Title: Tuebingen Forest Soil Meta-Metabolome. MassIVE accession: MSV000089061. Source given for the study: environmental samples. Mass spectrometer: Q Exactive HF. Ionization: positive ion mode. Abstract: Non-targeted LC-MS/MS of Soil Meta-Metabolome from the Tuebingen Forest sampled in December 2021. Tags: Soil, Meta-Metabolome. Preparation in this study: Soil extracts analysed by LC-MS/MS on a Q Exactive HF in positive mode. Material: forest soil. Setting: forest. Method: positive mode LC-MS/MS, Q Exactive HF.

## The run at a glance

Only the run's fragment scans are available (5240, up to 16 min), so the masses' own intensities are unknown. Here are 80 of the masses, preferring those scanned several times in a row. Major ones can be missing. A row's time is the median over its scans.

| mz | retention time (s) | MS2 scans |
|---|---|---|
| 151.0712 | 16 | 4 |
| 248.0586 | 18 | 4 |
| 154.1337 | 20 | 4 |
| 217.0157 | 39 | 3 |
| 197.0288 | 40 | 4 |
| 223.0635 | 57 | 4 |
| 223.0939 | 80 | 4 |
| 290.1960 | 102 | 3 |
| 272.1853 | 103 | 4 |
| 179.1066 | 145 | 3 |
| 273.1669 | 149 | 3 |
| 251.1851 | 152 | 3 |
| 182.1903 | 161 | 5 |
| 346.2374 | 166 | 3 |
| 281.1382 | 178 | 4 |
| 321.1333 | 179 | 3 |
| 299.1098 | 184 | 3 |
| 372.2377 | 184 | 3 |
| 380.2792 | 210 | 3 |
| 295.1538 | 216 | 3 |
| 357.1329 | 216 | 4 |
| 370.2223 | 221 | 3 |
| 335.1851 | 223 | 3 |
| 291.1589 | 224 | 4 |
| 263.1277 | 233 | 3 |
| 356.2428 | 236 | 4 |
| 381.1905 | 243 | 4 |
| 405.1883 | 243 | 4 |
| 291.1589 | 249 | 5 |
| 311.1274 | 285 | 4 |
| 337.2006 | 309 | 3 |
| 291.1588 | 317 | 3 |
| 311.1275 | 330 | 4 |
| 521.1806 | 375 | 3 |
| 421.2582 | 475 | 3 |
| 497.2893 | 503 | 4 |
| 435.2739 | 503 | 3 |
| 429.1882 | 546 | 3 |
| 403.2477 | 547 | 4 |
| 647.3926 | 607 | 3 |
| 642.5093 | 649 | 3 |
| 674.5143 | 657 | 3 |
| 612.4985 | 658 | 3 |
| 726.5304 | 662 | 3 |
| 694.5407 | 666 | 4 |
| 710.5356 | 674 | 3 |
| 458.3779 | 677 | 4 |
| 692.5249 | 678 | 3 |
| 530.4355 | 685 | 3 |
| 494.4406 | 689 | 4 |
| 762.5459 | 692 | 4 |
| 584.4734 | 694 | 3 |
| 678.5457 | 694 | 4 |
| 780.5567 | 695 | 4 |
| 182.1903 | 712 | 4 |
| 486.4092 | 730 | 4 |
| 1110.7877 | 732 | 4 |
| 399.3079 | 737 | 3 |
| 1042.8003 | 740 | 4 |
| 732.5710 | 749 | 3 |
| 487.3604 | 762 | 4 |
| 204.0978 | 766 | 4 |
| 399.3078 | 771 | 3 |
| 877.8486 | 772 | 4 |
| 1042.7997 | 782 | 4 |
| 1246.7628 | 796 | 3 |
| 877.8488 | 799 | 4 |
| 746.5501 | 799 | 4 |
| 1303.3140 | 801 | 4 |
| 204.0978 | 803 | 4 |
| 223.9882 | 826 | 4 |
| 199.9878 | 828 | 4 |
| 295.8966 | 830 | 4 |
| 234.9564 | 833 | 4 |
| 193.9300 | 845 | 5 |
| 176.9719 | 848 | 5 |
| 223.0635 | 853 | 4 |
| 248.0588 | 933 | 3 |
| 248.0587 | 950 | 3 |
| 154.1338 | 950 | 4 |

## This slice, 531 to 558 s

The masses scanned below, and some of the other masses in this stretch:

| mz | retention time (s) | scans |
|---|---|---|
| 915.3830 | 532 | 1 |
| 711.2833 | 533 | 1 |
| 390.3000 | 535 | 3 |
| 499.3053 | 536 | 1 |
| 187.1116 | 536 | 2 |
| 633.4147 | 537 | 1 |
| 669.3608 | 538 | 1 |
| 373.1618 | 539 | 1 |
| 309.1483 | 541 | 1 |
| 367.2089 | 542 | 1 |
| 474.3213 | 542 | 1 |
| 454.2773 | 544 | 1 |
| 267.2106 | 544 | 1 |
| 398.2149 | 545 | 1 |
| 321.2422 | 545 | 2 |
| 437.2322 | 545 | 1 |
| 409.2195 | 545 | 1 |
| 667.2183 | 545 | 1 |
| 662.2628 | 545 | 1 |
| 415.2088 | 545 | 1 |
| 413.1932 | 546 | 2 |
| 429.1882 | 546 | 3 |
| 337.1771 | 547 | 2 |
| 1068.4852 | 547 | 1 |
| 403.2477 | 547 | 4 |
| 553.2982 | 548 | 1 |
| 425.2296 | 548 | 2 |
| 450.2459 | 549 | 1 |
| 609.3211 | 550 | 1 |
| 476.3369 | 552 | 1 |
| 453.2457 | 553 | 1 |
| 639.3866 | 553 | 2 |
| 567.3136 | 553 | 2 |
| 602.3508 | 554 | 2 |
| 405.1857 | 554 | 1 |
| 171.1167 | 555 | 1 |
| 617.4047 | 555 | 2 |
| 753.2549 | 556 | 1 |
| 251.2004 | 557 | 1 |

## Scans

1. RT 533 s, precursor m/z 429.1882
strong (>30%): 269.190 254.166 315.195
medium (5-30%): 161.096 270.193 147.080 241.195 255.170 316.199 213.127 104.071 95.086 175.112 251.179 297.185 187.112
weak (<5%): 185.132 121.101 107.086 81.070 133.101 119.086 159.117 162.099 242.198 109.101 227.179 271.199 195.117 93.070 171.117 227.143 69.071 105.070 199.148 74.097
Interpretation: Tentative composition C22H30NaO7+. This ion alone may not settle the call.
Peak formulas, by exact mass: 315.195 C20H27O3+; 297.185 C20H25O2+; 269.190 C19H25O+; 254.166 C18H22O+•; 251.179 C19H23+; 241.195 C18H25+; 213.127 C15H17O+; 187.112 C13H15O+; 185.132 C14H17+; 175.112 C12H15O+; 161.096 C11H13O+; 107.086 C8H11+; 95.086 C7H11+; 81.070 C6H9+

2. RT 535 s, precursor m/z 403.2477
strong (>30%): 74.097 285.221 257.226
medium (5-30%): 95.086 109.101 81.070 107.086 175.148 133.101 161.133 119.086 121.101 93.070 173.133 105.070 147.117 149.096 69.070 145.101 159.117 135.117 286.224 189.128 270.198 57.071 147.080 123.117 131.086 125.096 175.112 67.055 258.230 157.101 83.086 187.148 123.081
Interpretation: Ion formula C24H35O5+; adduct and structure open. Class: Prenol lipids.
Peak formulas, by exact mass: 285.221 C20H29O+; 270.198 C19H26O+•; 257.226 C19H29+; 189.128 C13H17O+; 187.148 C14H19+; 175.148 C13H19+; 175.112 C12H15O+; 161.133 C12H17+; 125.096 C8H13O+; 123.117 C9H15+; 123.081 C8H11O+; 119.086 C9H11+; 109.101 C8H13+; 107.086 C8H11+; 105.070 C8H9+; 95.086 C7H11+; 93.070 C7H9+; 83.086 C6H11+; 81.070 C6H9+; 69.070 C5H9+; 67.055 C5H7+; 57.071 C4H9+

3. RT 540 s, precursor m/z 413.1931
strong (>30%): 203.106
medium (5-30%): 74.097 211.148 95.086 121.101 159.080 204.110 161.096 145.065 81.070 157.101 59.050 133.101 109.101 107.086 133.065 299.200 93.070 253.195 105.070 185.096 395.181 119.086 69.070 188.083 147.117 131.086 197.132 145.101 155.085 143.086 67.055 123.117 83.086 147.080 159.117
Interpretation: Ion C22H30NaO6+, likely [M+Na]+ of C22H30O6; structure open.
Peak formulas, by exact mass: 299.200 C20H27O2+; 253.195 C19H25+; 211.148 C16H19+; 203.106 C13H15O2+; 197.132 C15H17+; 185.096 C13H13O+; 161.096 C11H13O+; 159.080 C11H11O+; 155.085 C12H11+; 145.065 C10H9O+; 143.086 C11H11+; 133.065 C9H9O+; 123.117 C9H15+; 119.086 C9H11+; 109.101 C8H13+; 107.086 C8H11+; 105.070 C8H9+; 95.086 C7H11+; 93.070 C7H9+; 83.086 C6H11+; 81.070 C6H9+; 69.070 C5H9+; 67.055 C5H7+; 59.050 C3H7O+

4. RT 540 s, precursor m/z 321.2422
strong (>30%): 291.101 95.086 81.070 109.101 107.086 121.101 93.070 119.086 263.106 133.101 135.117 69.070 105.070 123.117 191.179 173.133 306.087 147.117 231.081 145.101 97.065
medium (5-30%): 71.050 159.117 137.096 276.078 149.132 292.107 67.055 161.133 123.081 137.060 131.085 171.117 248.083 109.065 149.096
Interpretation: Ion C20H33O3+, likely [M+H]+ of C20H32O3; structure open.
Peak formulas, by exact mass: 191.179 C14H23+; 161.133 C12H17+; 149.132 C11H17+; 137.096 C9H13O+; 137.060 C8H9O2+; 123.117 C9H15+; 123.081 C8H11O+; 119.086 C9H11+; 109.101 C8H13+; 109.065 C7H9O+; 107.086 C8H11+; 105.070 C8H9+; 97.065 C6H9O+; 95.086 C7H11+; 93.070 C7H9+; 81.070 C6H9+; 71.050 C4H7O+; 69.070 C5H9+; 67.055 C5H7+

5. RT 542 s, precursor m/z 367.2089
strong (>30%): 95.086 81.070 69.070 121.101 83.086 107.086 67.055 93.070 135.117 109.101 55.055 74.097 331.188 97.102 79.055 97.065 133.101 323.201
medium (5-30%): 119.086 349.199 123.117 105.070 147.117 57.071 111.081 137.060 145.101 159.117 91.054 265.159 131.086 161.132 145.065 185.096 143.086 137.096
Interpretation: Ion C18H32NaO6+, likely [M+Na]+ of C18H32O6; structure open.
Peak formulas, by exact mass: 349.199 C18H30NaO5+ loss of H2O; 185.096 C13H13O+; 161.132 C12H17+; 145.065 C10H9O+; 143.086 C11H11+; 137.096 C9H13O+; 137.060 C8H9O2+; 123.117 C9H15+; 119.086 C9H11+; 111.081 C7H11O+; 109.101 C8H13+; 107.086 C8H11+; 105.070 C8H9+; 97.102 C7H13+; 97.065 C6H9O+; 95.086 C7H11+; 93.070 C7H9+; 91.054 C7H7+; 83.086 C6H11+; 81.070 C6H9+; 79.055 C6H7+; 69.070 C5H9+; 67.055 C5H7+; 57.071 C4H9+; 55.055 C4H7+

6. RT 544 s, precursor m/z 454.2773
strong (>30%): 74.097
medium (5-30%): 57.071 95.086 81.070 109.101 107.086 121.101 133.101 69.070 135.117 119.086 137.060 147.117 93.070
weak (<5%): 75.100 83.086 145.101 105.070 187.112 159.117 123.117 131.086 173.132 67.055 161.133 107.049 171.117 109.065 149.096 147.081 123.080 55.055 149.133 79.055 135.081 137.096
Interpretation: Fragments with one fitting formula: 137.060 C8H9O2+, 119.086 C9H11+, 109.101 C8H13+, 107.086 C8H11+, 95.086 C7H11+, 93.070 C7H9+.

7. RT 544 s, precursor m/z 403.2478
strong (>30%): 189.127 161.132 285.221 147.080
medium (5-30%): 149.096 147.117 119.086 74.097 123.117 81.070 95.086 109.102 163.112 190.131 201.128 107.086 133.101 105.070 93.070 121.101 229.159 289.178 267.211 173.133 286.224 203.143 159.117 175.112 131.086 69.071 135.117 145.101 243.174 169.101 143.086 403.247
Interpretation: Ion C24H35O5+, likely [M+H]+ of C24H34O5; structure open.
Peak formulas, by exact mass: 403.247 C24H35O5+ (precursor); 285.221 C20H29O+; 267.211 C20H27+; 243.174 C17H23O+; 229.159 C16H21O+; 203.143 C14H19O+; 201.128 C14H17O+; 189.127 C13H17O+; 175.112 C12H15O+; 169.101 C13H13+; 163.112 C11H15O+; 161.132 C12H17+; 143.086 C11H11+; 123.117 C9H15+; 119.086 C9H11+; 109.102 C8H13+; 107.086 C8H11+; 105.070 C8H9+; 95.086 C7H11+; 93.070 C7H9+; 81.070 C6H9+; 69.071 C5H9+

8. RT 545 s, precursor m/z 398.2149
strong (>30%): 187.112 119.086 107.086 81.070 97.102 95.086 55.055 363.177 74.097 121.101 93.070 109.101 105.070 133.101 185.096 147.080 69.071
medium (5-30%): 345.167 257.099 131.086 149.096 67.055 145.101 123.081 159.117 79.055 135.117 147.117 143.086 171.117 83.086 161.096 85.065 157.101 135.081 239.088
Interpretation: Formula candidates: C24H32NO2S+, score 0.35; C18H31F3NO5+, score 0.17. Fragments with one fitting formula: 161.096 C11H13O+, 143.086 C11H11+, 135.081 C9H11O+, 123.081 C8H11O+, 119.086 C9H11+, 109.101 C8H13+, 107.086 C8H11+, 105.070 C8H9+, 97.102 C7H13+, 95.086 C7H11+, 93.070 C7H9+, 83.086 C6H11+, 81.070 C6H9+.

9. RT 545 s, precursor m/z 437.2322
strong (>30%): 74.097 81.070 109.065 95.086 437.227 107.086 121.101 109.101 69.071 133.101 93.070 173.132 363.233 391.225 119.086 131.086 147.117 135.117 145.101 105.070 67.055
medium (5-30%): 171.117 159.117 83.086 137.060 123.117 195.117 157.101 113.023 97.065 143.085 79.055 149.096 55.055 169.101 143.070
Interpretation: Mass differences fit C2H2O3 to 363.233. Fragments with one fitting formula: 169.101 C13H13+, 143.085 C11H11+, 143.070 C7H11O3+, 123.117 C9H15+, 119.086 C9H11+, 113.023 C5H5O3+, 109.101 C8H13+, 109.065 C7H9O+, 107.086 C8H11+, 105.070 C8H9+, 97.065 C6H9O+, 95.086 C7H11+, 93.070 C7H9+, 83.086 C6H11+, 81.070 C6H9+.

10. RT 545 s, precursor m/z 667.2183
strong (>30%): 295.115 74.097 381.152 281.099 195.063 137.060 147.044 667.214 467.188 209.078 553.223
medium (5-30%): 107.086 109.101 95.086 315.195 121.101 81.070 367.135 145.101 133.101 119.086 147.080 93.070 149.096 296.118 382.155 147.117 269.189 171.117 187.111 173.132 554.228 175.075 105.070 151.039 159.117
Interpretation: Fragments with one fitting formula: 151.039 C8H7O3+, 119.086 C9H11+, 109.101 C8H13+, 107.086 C8H11+, 105.070 C8H9+, 95.086 C7H11+, 93.070 C7H9+, 81.070 C6H9+.

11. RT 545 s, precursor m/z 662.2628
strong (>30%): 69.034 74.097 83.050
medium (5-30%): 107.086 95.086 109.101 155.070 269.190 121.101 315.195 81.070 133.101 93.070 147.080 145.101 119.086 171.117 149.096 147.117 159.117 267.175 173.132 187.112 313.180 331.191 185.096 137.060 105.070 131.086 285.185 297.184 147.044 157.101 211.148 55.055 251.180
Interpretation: Fragments with one fitting formula: 155.070 C8H11O3+, 137.060 C8H9O2+, 119.086 C9H11+, 109.101 C8H13+, 107.086 C8H11+, 105.070 C8H9+, 95.086 C7H11+, 93.070 C7H9+, 83.050 C5H7O+, 81.070 C6H9+.

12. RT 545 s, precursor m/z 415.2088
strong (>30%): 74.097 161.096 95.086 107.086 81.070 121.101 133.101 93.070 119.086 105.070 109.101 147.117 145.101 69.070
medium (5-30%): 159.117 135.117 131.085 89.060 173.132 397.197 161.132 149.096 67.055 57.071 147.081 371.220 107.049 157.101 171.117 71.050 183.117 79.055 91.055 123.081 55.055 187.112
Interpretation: Ion C22H32NaO6+, likely [M+Na]+ of C22H32O6; structure open.
Peak formulas, by exact mass: 371.220 C21H32NaO4+ loss of CO2; 187.112 C13H15O+; 183.117 C14H15+; 161.132 C12H17+; 161.096 C11H13O+; 123.081 C8H11O+; 119.086 C9H11+; 109.101 C8H13+; 107.086 C8H11+; 107.049 C7H7O+; 105.070 C8H9+; 95.086 C7H11+; 93.070 C7H9+; 91.055 C7H7+; 81.070 C6H9+; 79.055 C6H7+; 71.050 C4H7O+; 69.070 C5H9+; 67.055 C5H7+; 57.071 C4H9+; 55.055 C4H7+

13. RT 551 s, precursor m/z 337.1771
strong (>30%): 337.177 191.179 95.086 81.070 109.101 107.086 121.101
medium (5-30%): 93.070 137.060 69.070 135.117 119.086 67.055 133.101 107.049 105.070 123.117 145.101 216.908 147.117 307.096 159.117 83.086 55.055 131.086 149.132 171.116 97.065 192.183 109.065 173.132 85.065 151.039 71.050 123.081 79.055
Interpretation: Ion C20H26NaO3+, likely [M+Na]+ of C20H26O3; structure open.
Chance of each structure for C20H26O3 [M+Na]+: 4-Oxoretinoic acid, CC(C=CC1=C(C)C(=O)CCC1(C)C)=CC=CC(C)=CC(=O)O: 10%; none of these: 90%
Peak formulas, by exact mass: 337.177 C20H26NaO3+ (precursor); 191.179 C14H23+; 151.039 C8H7O3+; 149.132 C11H17+; 137.060 C8H9O2+; 123.117 C9H15+; 123.081 C8H11O+; 119.086 C9H11+; 109.101 C8H13+; 109.065 C7H9O+; 107.086 C8H11+; 107.049 C7H7O+; 105.070 C8H9+; 97.065 C6H9O+; 95.086 C7H11+; 93.070 C7H9+; 85.065 C5H9O+; 83.086 C6H11+; 81.070 C6H9+; 79.055 C6H7+; 71.050 C4H7O+; 69.070 C5H9+; 67.055 C5H7+; 55.055 C4H7+

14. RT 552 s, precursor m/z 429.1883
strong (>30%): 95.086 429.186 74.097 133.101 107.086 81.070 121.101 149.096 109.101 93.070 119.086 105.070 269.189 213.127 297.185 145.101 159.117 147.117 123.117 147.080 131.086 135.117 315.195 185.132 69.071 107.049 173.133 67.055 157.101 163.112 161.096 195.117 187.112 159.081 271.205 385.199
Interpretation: Ion C22H30NaO7+, likely [M+Na]+ of C22H30O7; structure open. A better scan would help confirm this.
Peak formulas, by exact mass: 429.186 C22H30NaO7+ (precursor); 385.199 C21H30NaO5+ loss of CO2; 297.185 C20H25O2+; 271.205 C19H27O+; 269.189 C19H25O+; 213.127 C15H17O+; 195.117 C15H15+; 187.112 C13H15O+; 185.132 C14H17+; 163.112 C11H15O+; 161.096 C11H13O+; 159.081 C11H11O+; 123.117 C9H15+; 119.086 C9H11+; 109.101 C8H13+; 107.086 C8H11+; 107.049 C7H7O+; 105.070 C8H9+; 95.086 C7H11+; 93.070 C7H9+; 81.070 C6H9+; 69.071 C5H9+; 67.055 C5H7+

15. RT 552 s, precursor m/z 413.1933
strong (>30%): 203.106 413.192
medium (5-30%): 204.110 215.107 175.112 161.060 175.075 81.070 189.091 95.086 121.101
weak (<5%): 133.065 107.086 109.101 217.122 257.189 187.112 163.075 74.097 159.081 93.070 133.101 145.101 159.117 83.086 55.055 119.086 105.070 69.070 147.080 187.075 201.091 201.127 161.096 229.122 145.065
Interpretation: Ion C22H30NaO6+, likely [M+Na]+ of C22H30O6; structure open.
Peak formulas, by exact mass: 413.192 C22H30NaO6+ (precursor); 257.189 C18H25O+; 217.122 C14H17O2+; 215.107 C14H15O2+; 203.106 C13H15O2+; 189.091 C12H13O2+; 175.112 C12H15O+; 175.075 C11H11O2+; 161.060 C10H9O2+; 133.065 C9H9O+; 109.101 C8H13+; 107.086 C8H11+; 95.086 C7H11+; 81.070 C6H9+

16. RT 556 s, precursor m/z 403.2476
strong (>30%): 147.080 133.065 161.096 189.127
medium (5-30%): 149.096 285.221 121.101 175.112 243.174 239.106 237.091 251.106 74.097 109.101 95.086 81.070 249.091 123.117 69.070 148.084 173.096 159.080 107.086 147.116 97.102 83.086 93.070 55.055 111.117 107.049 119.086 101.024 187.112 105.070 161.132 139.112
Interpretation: Ion C24H35O5+, likely [M+H]+ of C24H34O5; structure open. Class: Prenol lipids.
Peak formulas, by exact mass: 285.221 C20H29O+; 243.174 C17H23O+; 189.127 C13H17O+; 187.112 C13H15O+; 175.112 C12H15O+; 173.096 C12H13O+; 161.132 C12H17+; 161.096 C11H13O+; 159.080 C11H11O+; 139.112 C9H15O+; 133.065 C9H9O+; 123.117 C9H15+; 119.086 C9H11+; 111.117 C8H15+; 109.101 C8H13+; 107.086 C8H11+; 107.049 C7H7O+; 105.070 C8H9+; 101.024 C4H5O3+; 97.102 C7H13+; 95.086 C7H11+; 93.070 C7H9+; 83.086 C6H11+; 81.070 C6H9+; 69.070 C5H9+; 55.055 C4H7+

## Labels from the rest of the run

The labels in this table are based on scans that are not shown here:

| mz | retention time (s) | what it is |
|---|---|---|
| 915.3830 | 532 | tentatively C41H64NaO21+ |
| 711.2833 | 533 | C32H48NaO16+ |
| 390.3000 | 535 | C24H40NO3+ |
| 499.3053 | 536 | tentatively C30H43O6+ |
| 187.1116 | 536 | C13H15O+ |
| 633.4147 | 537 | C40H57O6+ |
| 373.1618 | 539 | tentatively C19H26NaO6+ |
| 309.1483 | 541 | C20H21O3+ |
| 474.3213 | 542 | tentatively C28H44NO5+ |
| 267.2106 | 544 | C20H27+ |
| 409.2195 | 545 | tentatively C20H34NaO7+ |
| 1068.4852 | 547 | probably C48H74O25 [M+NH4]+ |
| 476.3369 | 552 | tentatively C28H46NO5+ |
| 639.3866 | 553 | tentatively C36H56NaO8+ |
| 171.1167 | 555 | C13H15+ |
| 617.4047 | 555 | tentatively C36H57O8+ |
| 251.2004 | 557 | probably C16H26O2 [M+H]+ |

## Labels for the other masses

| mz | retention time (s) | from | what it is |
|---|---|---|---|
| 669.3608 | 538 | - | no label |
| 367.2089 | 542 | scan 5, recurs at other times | probably C18H32O6 [M+Na]+ (perhaps background, or a peak's tail) |
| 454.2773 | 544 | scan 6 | no label |
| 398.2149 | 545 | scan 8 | no label |
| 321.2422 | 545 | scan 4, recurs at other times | probably C20H32O3 [M+H]+ (perhaps background, or a peak's tail) |
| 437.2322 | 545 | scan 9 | no label |
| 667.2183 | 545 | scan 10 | no label |
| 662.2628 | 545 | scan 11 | no label |
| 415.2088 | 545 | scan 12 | probably C22H32O6 [M+Na]+ |
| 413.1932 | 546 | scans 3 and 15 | probably C22H30O6 [M+Na]+ |
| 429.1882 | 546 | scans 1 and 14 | probably C22H30O7 [M+Na]+ |
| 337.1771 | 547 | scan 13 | probably C20H26O3 [M+Na]+ |
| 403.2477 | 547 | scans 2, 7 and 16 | probably C24H34O5 [M+H]+ |
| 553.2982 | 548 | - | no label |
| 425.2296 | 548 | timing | probably [M+Na]+ of the molecule that gives 403.2477 (C24H34O5) |
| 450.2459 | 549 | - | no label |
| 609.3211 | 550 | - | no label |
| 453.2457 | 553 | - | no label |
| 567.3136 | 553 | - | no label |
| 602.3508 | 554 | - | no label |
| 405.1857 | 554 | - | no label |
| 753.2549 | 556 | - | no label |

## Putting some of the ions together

- At 547 s, 2 masses probably come from one molecule, C24H34O5: 403.2477 [M+H]+ and 425.2296 [M+Na]+.